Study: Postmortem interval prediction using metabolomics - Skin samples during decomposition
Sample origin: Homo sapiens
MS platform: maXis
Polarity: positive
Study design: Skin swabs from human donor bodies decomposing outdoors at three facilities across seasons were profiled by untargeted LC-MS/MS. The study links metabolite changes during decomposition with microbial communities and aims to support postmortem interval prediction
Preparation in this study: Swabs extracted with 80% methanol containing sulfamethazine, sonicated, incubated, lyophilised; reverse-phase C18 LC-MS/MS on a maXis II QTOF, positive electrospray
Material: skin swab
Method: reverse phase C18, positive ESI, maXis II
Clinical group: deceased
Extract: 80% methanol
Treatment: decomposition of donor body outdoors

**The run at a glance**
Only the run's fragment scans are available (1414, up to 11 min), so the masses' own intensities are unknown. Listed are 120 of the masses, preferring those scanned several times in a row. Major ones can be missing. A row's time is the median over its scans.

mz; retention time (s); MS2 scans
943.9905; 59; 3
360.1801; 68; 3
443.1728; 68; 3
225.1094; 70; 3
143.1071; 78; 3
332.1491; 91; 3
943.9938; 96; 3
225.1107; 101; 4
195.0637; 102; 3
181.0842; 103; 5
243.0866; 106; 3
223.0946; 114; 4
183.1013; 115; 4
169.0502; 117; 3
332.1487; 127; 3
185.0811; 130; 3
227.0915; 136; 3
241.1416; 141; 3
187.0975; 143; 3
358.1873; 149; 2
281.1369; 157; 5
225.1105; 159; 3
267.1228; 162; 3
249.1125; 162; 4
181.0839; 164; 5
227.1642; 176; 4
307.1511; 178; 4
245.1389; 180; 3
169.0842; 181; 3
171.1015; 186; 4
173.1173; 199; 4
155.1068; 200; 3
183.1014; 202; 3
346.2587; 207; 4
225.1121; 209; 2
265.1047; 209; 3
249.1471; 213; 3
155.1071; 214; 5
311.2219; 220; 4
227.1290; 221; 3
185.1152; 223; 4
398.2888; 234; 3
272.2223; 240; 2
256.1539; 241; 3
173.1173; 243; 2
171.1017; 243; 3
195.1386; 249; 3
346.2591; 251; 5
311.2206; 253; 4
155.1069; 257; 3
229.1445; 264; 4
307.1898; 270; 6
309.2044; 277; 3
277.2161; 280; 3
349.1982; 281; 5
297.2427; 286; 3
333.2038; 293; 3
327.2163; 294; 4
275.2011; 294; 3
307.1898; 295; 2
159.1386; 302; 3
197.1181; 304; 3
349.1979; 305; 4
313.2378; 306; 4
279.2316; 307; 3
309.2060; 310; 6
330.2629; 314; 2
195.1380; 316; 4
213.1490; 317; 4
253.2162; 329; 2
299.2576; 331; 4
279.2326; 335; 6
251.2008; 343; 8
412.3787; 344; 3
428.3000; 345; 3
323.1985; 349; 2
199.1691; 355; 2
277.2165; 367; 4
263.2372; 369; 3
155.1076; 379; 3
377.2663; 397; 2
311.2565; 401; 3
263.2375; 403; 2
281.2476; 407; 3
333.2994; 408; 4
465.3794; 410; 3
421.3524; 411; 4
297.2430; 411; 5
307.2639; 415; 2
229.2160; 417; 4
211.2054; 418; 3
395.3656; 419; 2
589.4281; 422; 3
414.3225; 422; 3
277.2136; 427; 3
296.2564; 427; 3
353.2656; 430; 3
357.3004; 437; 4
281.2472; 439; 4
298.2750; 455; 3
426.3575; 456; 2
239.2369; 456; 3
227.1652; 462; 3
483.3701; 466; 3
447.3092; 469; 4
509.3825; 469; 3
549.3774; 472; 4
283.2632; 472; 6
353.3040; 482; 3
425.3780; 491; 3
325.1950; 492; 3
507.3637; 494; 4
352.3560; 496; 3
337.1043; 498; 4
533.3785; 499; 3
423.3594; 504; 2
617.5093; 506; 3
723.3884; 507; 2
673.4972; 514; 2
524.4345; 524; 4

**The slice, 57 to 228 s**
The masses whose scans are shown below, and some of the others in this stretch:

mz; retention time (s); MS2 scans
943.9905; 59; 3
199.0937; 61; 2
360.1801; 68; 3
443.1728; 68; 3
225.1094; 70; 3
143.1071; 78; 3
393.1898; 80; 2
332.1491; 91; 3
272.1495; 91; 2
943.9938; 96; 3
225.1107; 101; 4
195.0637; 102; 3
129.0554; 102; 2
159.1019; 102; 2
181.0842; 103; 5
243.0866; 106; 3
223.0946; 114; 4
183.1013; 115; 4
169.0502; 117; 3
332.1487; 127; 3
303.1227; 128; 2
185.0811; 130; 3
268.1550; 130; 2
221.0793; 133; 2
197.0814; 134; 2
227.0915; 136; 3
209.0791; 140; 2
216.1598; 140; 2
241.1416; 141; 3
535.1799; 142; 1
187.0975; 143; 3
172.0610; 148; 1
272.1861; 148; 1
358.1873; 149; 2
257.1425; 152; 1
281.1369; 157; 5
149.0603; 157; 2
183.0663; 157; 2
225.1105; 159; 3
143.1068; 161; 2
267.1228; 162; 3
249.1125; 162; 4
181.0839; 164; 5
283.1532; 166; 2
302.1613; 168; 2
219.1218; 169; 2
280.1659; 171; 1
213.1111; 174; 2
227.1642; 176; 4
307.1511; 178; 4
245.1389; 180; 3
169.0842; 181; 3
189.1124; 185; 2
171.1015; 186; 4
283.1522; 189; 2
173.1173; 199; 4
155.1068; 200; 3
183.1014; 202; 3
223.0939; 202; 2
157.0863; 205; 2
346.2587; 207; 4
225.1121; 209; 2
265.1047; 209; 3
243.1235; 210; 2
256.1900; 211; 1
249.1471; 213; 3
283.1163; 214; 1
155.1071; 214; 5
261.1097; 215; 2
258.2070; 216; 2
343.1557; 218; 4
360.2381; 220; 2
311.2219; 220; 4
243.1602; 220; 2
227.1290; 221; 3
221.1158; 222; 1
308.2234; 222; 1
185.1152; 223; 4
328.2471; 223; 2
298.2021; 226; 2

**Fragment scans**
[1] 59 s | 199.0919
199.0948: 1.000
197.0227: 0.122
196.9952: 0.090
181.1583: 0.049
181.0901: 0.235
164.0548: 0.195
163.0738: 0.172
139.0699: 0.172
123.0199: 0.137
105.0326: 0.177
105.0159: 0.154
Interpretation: Tentative composition C8H16NaO4+. Another ion of the same compound would help confirm this.

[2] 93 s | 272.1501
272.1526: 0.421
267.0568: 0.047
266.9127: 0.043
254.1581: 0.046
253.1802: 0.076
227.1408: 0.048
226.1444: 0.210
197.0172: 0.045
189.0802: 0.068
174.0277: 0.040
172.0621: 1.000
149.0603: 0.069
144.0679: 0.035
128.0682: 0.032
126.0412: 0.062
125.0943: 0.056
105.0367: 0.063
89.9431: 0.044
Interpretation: Mass differences fit CH2O2 to 226.1444. Ranked ion formulas (unconfirmed): C13H22NO5+ 0.47.

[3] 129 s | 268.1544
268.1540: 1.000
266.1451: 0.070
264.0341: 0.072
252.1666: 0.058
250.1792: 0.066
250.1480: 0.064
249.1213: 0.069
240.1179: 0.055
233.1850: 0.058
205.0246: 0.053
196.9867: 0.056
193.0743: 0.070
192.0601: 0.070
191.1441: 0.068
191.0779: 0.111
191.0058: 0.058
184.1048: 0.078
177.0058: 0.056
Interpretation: Tentative composition C12H23NNaO4+. Another ion of the same compound would help confirm this.

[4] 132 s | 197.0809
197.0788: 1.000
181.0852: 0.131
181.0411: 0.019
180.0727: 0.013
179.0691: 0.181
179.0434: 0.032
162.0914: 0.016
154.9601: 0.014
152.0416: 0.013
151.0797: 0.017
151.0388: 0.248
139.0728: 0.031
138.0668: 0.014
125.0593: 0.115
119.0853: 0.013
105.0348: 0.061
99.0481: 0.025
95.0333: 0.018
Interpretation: Likely formula C10H12O4 ([M+H]+, ion C10H13O4+).
Peaks: m/z 197.0788 C10H13O4+ (precursor); m/z 179.0691 C10H11O3+; m/z 151.0388 C8H7O3+; m/z 125.0593 C7H9O2+; m/z 119.0853 C9H11+; m/z 105.0348 C7H5O+; m/z 95.0333 C2H7O4+
Possible structures for C10H12O4 [M+H]+ (probability): beta-Hydroxypropiovanillone, COc1cc(C(=O)CCO)ccc1O: 0.34; Ethyl vanillate, CCOC(=O)c1ccc(O)c(OC)c1: 0.07; 2,4'-dihydroxy-3'-methoxypropiophenone, COc1cc(C(=O)C(C)O)ccc1O: 0.03; other: 0.56

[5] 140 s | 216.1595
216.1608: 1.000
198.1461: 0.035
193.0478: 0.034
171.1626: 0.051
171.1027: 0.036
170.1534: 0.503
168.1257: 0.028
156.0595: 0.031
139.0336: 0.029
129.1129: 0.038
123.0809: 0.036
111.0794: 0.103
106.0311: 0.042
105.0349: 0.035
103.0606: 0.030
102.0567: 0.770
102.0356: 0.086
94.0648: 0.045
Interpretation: Likely formula C11H21NO3 ([M+H]+, ion C11H22NO3+).
Peaks: m/z 216.1608 C11H22NO3+ (precursor); m/z 171.1027 C9H15O3+; m/z 170.1534 C10H20NO+; m/z 123.0809 C8H11O+; m/z 111.0794 C7H11O+; m/z 105.0349 C7H5O+; m/z 102.0567 C4H8NO2+; m/z 94.0648 C6H8N+

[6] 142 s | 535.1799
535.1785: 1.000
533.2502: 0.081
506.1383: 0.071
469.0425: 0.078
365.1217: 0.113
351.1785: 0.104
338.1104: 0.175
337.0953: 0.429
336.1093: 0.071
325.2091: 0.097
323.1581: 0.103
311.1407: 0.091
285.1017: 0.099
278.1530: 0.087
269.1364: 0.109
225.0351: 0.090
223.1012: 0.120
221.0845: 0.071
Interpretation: Ranked ion formulas (unconfirmed): C30H33O5P2+ 0.09.

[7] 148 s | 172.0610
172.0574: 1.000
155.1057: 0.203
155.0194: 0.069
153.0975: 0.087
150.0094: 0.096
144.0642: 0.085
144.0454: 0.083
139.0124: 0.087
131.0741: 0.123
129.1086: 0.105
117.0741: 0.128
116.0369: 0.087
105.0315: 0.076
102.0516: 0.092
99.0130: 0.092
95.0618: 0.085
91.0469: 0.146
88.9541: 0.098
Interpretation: By mass alone: 95.0618 C5H7N2+.

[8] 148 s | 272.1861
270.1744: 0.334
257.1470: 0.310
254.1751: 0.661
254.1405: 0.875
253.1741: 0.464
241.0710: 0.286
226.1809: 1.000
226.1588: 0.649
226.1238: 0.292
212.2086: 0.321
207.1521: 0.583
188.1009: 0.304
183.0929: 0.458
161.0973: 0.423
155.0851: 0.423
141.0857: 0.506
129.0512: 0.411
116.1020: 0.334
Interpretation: Mass differences fit H2O to 254.1751, CH2O2 to 226.1809.

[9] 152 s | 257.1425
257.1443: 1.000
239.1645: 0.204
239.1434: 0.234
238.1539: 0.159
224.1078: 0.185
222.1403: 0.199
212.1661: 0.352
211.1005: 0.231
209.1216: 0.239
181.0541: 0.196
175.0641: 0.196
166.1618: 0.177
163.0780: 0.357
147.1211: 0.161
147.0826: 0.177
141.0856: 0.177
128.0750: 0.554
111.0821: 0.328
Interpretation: Mass differences fit C2H6O to 211.1005. By mass alone: 111.0821 C7H11O+.

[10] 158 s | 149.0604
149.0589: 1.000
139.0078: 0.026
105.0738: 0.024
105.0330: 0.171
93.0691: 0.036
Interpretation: Ion formula C9H9O2+; adduct and structure open. Possibly formed in the source.
Peaks: m/z 149.0589 C9H9O2+ (precursor); m/z 105.0330 C7H5O+; m/z 93.0691 C7H9+

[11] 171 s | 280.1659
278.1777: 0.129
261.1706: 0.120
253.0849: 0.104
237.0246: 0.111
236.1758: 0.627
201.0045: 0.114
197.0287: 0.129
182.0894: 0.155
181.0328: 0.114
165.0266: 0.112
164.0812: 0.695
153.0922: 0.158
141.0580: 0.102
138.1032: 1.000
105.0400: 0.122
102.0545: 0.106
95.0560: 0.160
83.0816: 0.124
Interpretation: Mass differences fit CO2 to 236.1758. By mass alone: 102.0545 C4H8NO2+. Ranked ion formulas (unconfirmed): C14H22N3O3+ 0.09.

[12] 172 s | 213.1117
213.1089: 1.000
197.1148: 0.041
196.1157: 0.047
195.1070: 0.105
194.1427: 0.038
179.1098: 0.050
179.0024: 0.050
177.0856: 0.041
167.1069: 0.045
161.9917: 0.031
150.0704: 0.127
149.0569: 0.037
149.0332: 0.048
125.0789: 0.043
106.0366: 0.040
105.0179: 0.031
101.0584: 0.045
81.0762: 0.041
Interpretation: Mass differences fit CH2O2 to 167.1069. By mass alone: 105.0179 C3H5O4+.

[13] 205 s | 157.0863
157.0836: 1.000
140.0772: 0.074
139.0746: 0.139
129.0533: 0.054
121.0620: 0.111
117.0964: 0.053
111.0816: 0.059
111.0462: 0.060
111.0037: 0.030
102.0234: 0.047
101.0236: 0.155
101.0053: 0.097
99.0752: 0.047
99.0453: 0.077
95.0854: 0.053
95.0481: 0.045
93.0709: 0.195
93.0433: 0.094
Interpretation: Mass differences fit CH2O2 to 111.0816, C4H8 to 101.0236, CH2O2 + H2O to 93.0709. Ranked ion formulas (unconfirmed): C8H13O3+ 0.90. Under C8H13O3+: fragments: 139.0746 C8H11O2+, 129.0533 C6H9O3+, 111.0816 C7H11O+, 101.0236 C4H5O3+, 99.0453 C5H7O2+, 95.0854 C7H11+, 95.0481 C6H7O+, 93.0709 C7H9+.

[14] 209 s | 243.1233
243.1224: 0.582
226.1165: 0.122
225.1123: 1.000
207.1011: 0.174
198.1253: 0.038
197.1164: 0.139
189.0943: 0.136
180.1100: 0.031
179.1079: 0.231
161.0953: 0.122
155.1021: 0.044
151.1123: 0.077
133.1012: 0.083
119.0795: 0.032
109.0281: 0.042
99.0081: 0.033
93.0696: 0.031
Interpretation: Ion formula C12H19O5+; adduct and structure open.
Peaks: m/z 243.1224 C12H19O5+ (precursor); m/z 225.1123 C12H17O4+; m/z 207.1011 C12H15O3+; m/z 197.1164 C11H17O3+; m/z 179.1079 C11H15O2+; m/z 161.0953 C11H13O+; m/z 151.1123 C10H15O+; m/z 133.1012 C10H13+; m/z 109.0281 C6H5O2+

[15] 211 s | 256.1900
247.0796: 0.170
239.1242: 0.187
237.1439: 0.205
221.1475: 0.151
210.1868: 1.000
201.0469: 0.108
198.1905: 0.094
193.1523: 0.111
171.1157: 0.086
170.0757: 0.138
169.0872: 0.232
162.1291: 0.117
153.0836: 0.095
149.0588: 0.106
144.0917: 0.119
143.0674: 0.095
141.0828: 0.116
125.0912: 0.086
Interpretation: Mass differences fit CH2O2 to 210.1868. Ranked ion formulas (unconfirmed): C14H26NO3+ 0.58. If right, neutral C14H25NO3, [M+H]+. Under C14H26NO3+: assigned ions: 210.1868 C13H24NO+, 171.1157 C13H15+, 169.0872 C9H13O3+, 162.1291 C11H16N+.

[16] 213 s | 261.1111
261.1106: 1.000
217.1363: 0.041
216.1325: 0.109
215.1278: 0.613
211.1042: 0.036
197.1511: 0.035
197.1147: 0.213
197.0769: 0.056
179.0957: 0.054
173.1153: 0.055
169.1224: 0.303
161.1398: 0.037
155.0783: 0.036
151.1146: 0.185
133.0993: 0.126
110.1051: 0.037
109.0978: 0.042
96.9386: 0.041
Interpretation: Tentative composition C13H18NaO4+. Another ion of the same compound would help confirm this.

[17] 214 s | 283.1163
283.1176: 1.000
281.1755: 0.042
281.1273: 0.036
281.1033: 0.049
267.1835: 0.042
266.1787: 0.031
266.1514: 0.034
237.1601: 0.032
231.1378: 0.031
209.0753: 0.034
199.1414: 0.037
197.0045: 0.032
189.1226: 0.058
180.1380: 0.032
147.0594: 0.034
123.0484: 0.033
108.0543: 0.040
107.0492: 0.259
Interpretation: Tentative composition C12H20NaO6+. Another ion of the same compound would help confirm this.

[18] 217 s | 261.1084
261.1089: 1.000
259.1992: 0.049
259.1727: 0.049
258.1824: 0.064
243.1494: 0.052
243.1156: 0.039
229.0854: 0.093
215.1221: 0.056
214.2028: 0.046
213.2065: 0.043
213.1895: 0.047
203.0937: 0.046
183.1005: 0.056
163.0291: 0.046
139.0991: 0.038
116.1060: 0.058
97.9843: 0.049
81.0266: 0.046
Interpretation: Tentative composition C13H18NaO4+. Another ion of the same compound would help confirm this.

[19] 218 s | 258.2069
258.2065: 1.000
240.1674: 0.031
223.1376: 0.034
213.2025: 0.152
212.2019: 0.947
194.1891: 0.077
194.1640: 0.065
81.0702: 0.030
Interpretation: Likely formula C14H27NO3 ([M+H]+, ion C14H28NO3+).
Peaks: m/z 258.2065 C14H28NO3+ (precursor); m/z 212.2019 C13H26NO+; m/z 194.1891 C13H24N+

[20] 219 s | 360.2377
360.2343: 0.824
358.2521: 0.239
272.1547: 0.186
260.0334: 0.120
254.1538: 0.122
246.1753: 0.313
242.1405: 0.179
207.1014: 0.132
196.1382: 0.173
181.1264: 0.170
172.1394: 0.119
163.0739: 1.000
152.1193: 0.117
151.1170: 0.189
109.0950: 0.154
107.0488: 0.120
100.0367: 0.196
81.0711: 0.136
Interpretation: Tentative composition C18H34NO6+. This spectrum alone may not be enough to confirm it.

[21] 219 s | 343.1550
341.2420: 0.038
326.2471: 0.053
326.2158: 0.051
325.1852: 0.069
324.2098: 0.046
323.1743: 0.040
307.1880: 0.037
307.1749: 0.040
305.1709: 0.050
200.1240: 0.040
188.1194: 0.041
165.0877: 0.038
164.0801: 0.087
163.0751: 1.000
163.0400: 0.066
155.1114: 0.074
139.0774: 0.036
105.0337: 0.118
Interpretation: Likely Di(propylene glycol) dibenzoate, CC(COCC(C)OC(=O)c1ccccc1)OC(=O)c1ccccc1 or a close isomer (C20H22O5, [M+H]+).
Peaks: m/z 163.0751 C10H11O2+; m/z 163.0400 C9H7O3+; m/z 105.0337 C7H5O+
Possible structures for C20H22O5 [M+H]+ (probability): Di(propylene glycol) dibenzoate, CC(COCC(C)OC(=O)c1ccccc1)OC(=O)c1ccccc1: 0.43; 2-(2-benzoyloxypropoxy)propyl benzoate, CC(COC(=O)c1ccccc1)OCC(C)OC(=O)c1ccccc1: 0.03; other: 0.54

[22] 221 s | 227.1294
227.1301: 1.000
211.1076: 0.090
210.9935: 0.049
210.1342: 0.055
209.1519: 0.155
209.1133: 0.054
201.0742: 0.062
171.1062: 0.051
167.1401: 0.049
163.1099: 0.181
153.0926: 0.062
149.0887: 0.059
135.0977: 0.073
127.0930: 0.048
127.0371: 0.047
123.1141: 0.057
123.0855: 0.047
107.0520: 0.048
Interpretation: Tentative composition C12H19O4+. A better scan would help confirm this.

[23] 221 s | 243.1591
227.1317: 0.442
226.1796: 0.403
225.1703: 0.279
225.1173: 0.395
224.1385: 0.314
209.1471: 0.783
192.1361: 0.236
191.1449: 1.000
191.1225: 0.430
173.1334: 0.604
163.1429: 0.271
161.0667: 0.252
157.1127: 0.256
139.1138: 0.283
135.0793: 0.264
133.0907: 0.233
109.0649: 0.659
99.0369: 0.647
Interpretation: Tentative composition C13H23O4+. A better scan would help confirm this. Some main peaks are unassigned, so the spectrum may be mixed.

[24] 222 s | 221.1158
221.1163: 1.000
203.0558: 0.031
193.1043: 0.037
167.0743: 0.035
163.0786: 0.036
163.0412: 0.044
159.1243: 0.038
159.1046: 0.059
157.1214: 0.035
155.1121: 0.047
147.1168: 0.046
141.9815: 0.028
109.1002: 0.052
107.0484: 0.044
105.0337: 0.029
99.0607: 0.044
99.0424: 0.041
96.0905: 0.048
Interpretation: Ion formula C13H17O3+; adduct and structure open. A better scan would help confirm this.

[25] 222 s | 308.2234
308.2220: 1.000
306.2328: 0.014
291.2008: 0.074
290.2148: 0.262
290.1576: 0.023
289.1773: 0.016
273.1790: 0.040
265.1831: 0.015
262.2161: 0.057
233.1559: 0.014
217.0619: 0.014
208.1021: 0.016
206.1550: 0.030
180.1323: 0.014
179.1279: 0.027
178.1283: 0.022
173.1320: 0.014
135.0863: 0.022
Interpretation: Tentative composition C18H30NO3+.
Peaks: m/z 308.2220 C18H30NO3+ (precursor); m/z 290.2148 C18H28NO2+; m/z 262.2161 C17H28NO+; m/z 233.1559 C15H21O2+; m/z 206.1550 C13H20NO+; m/z 173.1320 C13H17+
Possible structures for C18H29NO3 [M+H]+ (probability): O=C(O)CC1(CN2CC3(CCCCC3)CC2=O)CCCCC1: 0.18; other: 0.82

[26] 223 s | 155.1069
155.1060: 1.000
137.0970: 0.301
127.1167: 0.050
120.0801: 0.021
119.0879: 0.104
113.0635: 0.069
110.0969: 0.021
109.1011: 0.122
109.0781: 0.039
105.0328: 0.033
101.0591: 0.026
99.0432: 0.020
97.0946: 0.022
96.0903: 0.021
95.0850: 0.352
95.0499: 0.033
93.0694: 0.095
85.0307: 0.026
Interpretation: Likely formula C9H14O2 ([M+H]+, ion C9H15O2+). A better scan would help confirm this.
Peaks: m/z 155.1060 C9H15O2+ (precursor); m/z 137.0970 C9H13O+; m/z 109.1011 C8H13+; m/z 101.0591 C5H9O2+; m/z 99.0432 C5H7O2+; m/z 95.0850 C7H11+; m/z 95.0499 C6H7O+; m/z 93.0694 C7H9+
Possible structures for C9H14O2 [M+H]+ (probability): Octahydrocoumarin, trans-(-)-, O=C1CCC2CCCCC2O1: 0.30; 5-pent-1-enyloxolan-2-one, CCCC=CC1CCC(=O)O1: 0.16; 5-(3-methylbut-1-enyl)oxolan-2-one, CC(C)C=CC1CCC(=O)O1: 0.04; 5-(2,2-dimethylcyclopropyl)oxolan-2-one, CC1(C)CC1C1CCC(=O)O1: 0.03; other: 0.47

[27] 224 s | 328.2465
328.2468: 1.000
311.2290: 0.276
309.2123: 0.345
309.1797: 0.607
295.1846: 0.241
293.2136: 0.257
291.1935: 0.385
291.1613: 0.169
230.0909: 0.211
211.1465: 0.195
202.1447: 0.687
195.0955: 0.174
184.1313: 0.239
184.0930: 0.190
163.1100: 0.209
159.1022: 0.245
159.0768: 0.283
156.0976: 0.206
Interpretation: Tentative composition C18H34NO4+. A better scan would help confirm this. Some main peaks are unassigned, so the spectrum may be mixed.

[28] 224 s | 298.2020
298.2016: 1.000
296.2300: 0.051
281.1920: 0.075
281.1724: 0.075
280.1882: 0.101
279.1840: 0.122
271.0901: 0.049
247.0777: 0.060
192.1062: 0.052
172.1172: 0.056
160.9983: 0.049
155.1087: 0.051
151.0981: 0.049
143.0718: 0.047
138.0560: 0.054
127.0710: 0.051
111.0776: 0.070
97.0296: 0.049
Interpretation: Tentative composition C16H28NO4+. A better scan would help confirm this.

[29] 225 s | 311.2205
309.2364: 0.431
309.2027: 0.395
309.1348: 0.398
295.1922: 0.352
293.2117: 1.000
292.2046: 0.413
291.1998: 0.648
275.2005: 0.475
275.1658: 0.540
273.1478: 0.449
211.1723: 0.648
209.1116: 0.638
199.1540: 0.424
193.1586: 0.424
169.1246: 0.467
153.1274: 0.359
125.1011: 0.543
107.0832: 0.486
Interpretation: Tentative composition C18H31O4+. Some main peaks are unassigned, so the spectrum may be mixed.

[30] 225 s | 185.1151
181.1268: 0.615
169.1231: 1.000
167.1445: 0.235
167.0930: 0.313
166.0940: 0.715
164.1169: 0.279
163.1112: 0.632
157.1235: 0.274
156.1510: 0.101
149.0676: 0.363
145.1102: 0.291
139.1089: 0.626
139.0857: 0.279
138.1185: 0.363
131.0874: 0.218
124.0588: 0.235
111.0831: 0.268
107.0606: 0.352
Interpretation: Tentative composition C10H17O3+. A better scan would help confirm this. Some main peaks are unassigned, so the spectrum may be mixed.

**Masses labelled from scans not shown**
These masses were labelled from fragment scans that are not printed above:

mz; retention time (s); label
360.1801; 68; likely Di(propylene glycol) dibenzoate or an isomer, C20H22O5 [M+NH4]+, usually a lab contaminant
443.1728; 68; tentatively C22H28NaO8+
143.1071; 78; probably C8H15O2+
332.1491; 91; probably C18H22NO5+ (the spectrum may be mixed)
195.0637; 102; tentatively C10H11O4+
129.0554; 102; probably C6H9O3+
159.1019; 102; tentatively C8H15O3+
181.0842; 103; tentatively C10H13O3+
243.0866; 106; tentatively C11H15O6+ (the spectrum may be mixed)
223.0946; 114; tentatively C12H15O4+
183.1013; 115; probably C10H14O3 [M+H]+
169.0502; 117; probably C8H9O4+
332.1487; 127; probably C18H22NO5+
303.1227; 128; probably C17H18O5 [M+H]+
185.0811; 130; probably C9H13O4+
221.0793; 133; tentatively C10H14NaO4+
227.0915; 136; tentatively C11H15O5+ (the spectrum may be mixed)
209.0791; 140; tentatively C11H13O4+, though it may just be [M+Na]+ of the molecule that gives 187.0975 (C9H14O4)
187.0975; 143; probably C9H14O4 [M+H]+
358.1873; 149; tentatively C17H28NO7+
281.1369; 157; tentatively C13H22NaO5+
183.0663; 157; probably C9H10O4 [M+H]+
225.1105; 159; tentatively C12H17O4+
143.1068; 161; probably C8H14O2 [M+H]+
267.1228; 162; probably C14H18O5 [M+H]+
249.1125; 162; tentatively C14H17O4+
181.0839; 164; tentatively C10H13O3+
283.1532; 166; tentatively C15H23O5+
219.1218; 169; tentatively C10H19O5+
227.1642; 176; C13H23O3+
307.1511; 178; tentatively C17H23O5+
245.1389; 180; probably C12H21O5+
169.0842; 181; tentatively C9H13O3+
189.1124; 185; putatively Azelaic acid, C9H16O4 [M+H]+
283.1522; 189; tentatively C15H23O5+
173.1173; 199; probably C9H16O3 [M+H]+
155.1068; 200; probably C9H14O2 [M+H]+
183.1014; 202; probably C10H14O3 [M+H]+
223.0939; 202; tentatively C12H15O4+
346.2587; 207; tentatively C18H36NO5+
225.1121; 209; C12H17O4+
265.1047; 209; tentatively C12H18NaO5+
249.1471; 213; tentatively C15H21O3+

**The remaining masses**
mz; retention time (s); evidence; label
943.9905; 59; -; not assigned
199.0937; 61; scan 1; tentatively C8H16NaO4+
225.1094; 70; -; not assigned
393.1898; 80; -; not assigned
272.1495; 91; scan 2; not assigned
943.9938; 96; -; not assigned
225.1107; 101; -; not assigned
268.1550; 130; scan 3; tentatively C12H23NNaO4+
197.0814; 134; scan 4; probably C10H12O4 [M+H]+
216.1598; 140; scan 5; probably C11H21NO3 [M+H]+
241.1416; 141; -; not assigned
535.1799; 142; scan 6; not assigned
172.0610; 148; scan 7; not assigned
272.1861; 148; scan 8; not assigned
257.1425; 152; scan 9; not assigned
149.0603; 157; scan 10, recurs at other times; C9H9O2+ (perhaps background, or a peak's tail)
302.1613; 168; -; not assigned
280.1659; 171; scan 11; not assigned
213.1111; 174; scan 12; not assigned
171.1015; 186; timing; probably [M+H-H2O]+ of the molecule that gives 189.1124 (putatively Azelaic acid)
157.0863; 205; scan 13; not assigned
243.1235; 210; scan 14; C12H19O5+
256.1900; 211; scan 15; not assigned
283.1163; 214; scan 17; tentatively C12H20NaO6+
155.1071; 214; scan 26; probably C9H14O2 [M+H]+
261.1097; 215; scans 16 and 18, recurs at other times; tentatively C13H18NaO4+ (perhaps background, or a peak's tail)
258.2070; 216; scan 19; probably C14H27NO3 [M+H]+
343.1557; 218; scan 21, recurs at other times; likely Di(propylene glycol) dibenzoate or an isomer, C20H22O5 [M+H]+, usually a lab contaminant (perhaps background, or a peak's tail)
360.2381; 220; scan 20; tentatively C18H34NO6+
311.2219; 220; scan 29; tentatively C18H31O4+ (the spectrum may be mixed)
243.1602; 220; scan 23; tentatively C13H23O4+ (the spectrum may be mixed)
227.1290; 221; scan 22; tentatively C12H19O4+
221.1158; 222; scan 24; probably C13H17O3+
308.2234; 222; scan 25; tentatively C18H30NO3+
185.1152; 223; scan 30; tentatively C10H17O3+ (the spectrum may be mixed)
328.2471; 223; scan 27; tentatively C18H34NO4+ (the spectrum may be mixed)
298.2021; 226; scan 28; tentatively C16H28NO4+

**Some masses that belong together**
- At 185 s, 2 masses probably come from one molecule, putatively Azelaic acid (C9H16O4): 189.1124 [M+H]+ and 171.1015 [M+H-H2O]+.